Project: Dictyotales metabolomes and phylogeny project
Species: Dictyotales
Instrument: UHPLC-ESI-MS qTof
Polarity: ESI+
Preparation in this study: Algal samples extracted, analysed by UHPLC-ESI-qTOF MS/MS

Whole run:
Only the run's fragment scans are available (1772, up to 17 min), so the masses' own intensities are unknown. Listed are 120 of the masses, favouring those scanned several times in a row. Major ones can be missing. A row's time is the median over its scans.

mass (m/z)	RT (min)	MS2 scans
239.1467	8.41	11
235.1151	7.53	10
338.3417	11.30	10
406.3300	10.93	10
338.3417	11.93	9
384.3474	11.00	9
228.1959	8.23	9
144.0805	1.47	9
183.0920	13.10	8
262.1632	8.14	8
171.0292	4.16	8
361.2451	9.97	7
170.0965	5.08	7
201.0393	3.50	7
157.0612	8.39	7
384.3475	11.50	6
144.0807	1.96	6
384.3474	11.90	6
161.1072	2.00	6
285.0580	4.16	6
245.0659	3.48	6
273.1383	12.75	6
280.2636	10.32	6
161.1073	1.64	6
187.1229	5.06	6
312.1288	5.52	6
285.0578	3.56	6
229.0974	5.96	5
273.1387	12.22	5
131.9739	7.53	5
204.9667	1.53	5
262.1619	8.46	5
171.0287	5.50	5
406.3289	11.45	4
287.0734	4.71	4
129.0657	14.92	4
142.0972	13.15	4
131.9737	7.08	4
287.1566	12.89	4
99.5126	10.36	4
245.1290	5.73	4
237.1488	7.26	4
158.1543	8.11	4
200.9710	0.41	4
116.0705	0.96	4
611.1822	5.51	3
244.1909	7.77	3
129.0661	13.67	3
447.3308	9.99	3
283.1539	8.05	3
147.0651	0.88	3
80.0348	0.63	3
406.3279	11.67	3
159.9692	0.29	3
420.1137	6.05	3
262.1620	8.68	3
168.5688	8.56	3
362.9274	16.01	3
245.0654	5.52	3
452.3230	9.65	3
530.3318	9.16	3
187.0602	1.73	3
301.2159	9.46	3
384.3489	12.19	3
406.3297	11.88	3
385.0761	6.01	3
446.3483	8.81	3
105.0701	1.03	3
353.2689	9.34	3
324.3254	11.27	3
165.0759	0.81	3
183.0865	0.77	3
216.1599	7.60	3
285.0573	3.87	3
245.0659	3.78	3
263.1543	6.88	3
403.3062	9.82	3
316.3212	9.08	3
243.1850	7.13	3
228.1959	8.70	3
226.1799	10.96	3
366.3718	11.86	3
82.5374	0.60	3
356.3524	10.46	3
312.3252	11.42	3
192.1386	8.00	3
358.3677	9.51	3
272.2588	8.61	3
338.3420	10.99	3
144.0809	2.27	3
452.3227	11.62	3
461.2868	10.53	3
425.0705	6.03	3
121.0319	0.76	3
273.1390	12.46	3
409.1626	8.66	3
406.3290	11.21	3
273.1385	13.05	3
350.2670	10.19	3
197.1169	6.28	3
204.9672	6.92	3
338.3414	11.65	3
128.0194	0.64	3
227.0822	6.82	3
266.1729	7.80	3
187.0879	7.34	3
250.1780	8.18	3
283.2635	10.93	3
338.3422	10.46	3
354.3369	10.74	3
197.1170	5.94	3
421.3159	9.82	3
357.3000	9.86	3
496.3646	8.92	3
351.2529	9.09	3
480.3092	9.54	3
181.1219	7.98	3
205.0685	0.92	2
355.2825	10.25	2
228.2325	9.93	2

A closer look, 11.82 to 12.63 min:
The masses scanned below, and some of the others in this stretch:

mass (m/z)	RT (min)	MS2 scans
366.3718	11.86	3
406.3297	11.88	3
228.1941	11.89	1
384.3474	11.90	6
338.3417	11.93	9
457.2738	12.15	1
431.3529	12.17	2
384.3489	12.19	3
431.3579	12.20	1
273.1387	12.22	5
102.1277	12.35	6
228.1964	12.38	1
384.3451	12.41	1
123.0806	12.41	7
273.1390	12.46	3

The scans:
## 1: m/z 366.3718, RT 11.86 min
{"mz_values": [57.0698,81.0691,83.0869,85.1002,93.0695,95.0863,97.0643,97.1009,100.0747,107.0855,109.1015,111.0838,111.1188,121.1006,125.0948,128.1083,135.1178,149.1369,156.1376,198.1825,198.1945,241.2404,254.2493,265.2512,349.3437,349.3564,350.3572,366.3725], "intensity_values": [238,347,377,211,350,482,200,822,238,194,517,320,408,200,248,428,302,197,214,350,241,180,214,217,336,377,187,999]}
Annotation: Fragments: 109.1015 C8H13+, 97.1009 C7H13+, 95.0863 C7H11+, 93.0695 C7H9+. Tentatively the lipid FA 24:1 amide (C24H47NO, [M+H]+).

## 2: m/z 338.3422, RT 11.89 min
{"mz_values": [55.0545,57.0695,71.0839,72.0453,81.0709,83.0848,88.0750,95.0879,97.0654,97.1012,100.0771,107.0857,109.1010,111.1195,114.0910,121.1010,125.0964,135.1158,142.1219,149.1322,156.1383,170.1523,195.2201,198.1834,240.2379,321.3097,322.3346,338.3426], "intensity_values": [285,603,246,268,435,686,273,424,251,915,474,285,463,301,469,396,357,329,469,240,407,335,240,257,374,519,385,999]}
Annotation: Fragment formulas: 142.1219 C8H16NO+, 114.0910 C6H12NO+, 109.1010 C8H13+, 97.1012 C7H13+, 83.0848 C6H11+, 57.0695 C4H9+. Ion formula C22H44NO+; adduct and structure open.

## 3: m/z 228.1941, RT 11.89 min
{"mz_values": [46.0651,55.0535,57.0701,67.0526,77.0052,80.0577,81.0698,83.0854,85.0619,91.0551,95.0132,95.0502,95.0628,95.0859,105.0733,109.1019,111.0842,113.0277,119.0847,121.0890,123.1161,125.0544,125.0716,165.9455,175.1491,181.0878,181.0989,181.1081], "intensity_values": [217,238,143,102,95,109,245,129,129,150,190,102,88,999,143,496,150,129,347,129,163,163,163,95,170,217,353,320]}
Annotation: Ion formula probably C13H26NO2+.

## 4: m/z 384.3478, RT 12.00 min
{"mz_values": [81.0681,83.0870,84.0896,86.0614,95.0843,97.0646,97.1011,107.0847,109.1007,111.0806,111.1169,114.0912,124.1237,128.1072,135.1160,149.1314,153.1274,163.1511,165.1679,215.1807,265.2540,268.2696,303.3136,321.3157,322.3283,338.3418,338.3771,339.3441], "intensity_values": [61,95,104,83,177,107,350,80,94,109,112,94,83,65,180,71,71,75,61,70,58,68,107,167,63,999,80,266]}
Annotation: Ion formula C23H46NO3+; adduct and structure open.

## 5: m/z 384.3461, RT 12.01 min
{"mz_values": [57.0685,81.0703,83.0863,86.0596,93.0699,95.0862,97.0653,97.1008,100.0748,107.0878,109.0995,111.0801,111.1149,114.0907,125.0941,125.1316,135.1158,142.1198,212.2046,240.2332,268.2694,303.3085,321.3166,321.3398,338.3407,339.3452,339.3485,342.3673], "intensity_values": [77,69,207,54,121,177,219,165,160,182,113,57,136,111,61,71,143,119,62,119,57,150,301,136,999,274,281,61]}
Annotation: Assigned product ions: 338.3407 C22H44NO+, 321.3166 C22H41O+, 97.1008 C7H13+, 97.0653 C6H9O+, 95.0862 C7H11+, 83.0863 C6H11+. Ion formula C23H46NO3+; adduct and structure open.

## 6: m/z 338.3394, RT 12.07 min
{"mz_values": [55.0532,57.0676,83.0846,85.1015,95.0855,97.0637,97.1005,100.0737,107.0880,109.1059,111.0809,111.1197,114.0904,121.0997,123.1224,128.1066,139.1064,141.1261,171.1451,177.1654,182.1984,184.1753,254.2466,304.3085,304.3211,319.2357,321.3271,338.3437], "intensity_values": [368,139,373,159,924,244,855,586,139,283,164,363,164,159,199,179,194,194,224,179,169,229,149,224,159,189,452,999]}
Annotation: Assigned ions: 128.1066 C7H14NO+, 114.0904 C6H12NO+, 111.0809 C7H11O+, 97.1005 C7H13+, 95.0855 C7H11+, 83.0846 C6H11+. Ion formula probably C22H44NO+.

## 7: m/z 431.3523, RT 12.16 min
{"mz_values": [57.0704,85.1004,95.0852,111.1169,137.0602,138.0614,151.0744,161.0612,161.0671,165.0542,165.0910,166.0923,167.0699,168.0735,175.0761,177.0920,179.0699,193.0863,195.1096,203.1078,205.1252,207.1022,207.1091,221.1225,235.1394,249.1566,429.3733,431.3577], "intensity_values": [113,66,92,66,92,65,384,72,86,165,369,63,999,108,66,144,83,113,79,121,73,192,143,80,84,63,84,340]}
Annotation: Ion formula probably C28H47O3+. This scan alone may not settle the call.
Ranked candidates for C28H46O3 [M+H]+:
  CC1=C(C)C2=C(CCC(C)(CCCC(C)CCCC(C)CCCC(C)C)O2)C(=O)C1=O (0.07)
  CC(=CCC1=C(O)C(C)=C(C)C(=O)C1=O)CCCC(C)CCCC(C)CCCC(C)C (0.04)
  Cc1c(O)cc2c(c1C)OC(C)(CCCC(C)CCCC(C)CCCC(C)C)CC2=O (0.03)
  none of these (0.86)

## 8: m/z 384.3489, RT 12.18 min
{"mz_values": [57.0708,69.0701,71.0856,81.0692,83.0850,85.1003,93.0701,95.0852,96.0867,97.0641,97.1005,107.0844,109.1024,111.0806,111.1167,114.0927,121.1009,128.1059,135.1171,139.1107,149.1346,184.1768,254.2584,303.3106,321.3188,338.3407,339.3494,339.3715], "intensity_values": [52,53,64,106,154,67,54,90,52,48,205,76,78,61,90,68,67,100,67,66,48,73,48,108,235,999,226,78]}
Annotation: Peaks explained: 338.3407 C22H44NO+, 97.1005 C7H13+, 83.0850 C6H11+, 81.0692 C6H9+. C23H46NO3+; most likely C23H45NO3 as [M+H]+. No structure assigned.

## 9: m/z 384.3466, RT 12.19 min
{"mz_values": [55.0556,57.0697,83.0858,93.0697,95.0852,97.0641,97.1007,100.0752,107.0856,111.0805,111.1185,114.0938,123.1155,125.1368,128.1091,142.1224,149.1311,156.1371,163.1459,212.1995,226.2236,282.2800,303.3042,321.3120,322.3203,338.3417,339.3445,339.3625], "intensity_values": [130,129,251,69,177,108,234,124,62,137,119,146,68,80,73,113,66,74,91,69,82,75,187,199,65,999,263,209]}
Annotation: C23H46NO3+; most likely C23H45NO3 as [M+H]+. No structure assigned.
Ranked candidates for C23H45NO3 [M+H]+:
  23-amino-23-oxotricosanoic acid, NC(=O)CCCCCCCCCCCCCCCCCCCCCC(=O)O (0.14)
  none of these (0.86)

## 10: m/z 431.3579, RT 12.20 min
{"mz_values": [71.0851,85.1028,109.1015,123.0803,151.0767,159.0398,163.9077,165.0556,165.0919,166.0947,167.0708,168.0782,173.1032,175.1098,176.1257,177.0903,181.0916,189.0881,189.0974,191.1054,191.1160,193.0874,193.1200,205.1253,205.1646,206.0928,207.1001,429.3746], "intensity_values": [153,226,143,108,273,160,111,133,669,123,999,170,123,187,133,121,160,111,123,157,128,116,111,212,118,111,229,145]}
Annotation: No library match. Formula: undetermined. Small ions: 165.0919 C10H13O2+, 109.1015 C8H13+, 71.0851 C5H11+.

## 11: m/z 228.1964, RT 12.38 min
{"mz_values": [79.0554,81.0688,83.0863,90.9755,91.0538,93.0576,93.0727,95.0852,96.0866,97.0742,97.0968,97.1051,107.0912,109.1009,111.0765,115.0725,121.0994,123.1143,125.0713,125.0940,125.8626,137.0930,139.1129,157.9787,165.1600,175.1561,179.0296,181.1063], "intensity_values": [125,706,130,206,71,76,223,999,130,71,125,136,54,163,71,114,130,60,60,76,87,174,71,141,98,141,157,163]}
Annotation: Ion formula C13H26NO2+; adduct and structure open. This scan alone may not settle the call.

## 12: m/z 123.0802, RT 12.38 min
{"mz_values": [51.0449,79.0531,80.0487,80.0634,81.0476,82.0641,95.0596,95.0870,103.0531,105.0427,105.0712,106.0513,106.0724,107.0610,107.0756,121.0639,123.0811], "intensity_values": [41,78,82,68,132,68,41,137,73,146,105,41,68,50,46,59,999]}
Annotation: Ion formula probably C8H11O+.

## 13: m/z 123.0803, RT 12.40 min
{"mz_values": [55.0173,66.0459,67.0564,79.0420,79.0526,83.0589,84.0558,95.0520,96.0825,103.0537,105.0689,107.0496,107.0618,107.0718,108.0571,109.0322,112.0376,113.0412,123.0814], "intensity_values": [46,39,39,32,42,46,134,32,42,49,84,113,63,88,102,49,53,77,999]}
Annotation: Ion formula C8H11O+; adduct and structure open.

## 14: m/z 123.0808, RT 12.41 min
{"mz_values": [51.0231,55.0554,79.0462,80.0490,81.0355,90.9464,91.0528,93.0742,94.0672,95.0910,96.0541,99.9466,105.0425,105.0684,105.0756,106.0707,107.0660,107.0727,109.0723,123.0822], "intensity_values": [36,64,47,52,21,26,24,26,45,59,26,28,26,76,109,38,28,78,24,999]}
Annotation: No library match. Formula: undetermined. Small ions: 51.0231 C4H3+.

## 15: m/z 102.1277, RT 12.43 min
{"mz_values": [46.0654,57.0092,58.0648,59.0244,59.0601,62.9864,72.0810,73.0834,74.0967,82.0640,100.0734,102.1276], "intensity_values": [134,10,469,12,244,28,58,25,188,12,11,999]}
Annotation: Likely Triethylamine, CCN(CC)CC (C6H15N, [M+H]+). Class: Organonitrogen compounds.
Ranked candidates for C6H15N [M+H]+:
  Triethylamine, CCN(CC)CC (0.82)
  none of these (0.18)

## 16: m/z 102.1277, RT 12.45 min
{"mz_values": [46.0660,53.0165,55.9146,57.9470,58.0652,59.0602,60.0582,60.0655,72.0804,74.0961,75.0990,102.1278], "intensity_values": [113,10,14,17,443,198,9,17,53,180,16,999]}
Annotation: Fragment formulas: 74.0961 C4H12N+, 72.0804 C4H10N+, 58.0652 C3H8N+, 46.0660 C2H8N+. Likely Triethylamine, CCN(CC)CC (C6H15N, [M+H]+). Class: Organonitrogen compounds.
Ranked candidates for C6H15N [M+H]+:
  Triethylamine, CCN(CC)CC (0.82)
  none of these (0.18)

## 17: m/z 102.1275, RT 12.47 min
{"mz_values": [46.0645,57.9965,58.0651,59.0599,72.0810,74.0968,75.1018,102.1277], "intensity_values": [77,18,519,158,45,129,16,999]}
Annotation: Peaks explained: 74.0968 C4H12N+, 72.0810 C4H10N+, 58.0651 C3H8N+, 46.0645 C2H8N+. Likely Triethylamine, CCN(CC)CC (C6H15N, [M+H]+). Class: Organonitrogen compounds.
Ranked candidates for C6H15N [M+H]+:
  Triethylamine, CCN(CC)CC (0.82)
  none of these (0.18)

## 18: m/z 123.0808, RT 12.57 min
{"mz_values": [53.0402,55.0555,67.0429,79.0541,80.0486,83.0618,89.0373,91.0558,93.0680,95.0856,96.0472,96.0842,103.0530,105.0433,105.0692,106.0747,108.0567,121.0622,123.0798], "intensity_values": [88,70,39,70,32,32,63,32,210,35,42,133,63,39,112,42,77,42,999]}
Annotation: Ion formula C8H11O+; adduct and structure open. This scan alone may not settle the call.

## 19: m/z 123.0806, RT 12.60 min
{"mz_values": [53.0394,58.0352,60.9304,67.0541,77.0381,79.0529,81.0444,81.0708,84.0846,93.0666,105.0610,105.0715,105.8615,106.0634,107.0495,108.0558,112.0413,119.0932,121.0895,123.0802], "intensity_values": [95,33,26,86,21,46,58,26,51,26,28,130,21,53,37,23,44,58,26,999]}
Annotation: Fragment formulas: 67.0541 C5H7+, 53.0394 C4H5+. Ion formula probably C8H11O+.

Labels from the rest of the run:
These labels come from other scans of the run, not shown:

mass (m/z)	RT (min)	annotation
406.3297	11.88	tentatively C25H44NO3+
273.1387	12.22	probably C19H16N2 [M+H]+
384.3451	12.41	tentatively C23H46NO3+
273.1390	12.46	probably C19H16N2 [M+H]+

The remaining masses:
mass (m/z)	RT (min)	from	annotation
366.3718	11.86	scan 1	tentatively FA 24:1 amide, C24H47NO [M+H]+, usually a lab contaminant
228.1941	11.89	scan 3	tentatively C13H26NO2+
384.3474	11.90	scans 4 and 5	C23H46NO3+
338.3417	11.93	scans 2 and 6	C22H44NO+
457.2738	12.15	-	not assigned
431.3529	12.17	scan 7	tentatively C28H47O3+
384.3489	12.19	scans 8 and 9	probably C23H45NO3 [M+H]+
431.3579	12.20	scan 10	not assigned
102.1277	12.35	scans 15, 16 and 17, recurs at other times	likely Triethylamine, C6H15N [M+H]+, usually a lab contaminant (perhaps background, or a peak's tail)
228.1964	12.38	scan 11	probably C13H26NO2+
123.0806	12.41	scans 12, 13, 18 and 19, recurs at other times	tentatively C8H11O+ (perhaps background, or a peak's tail)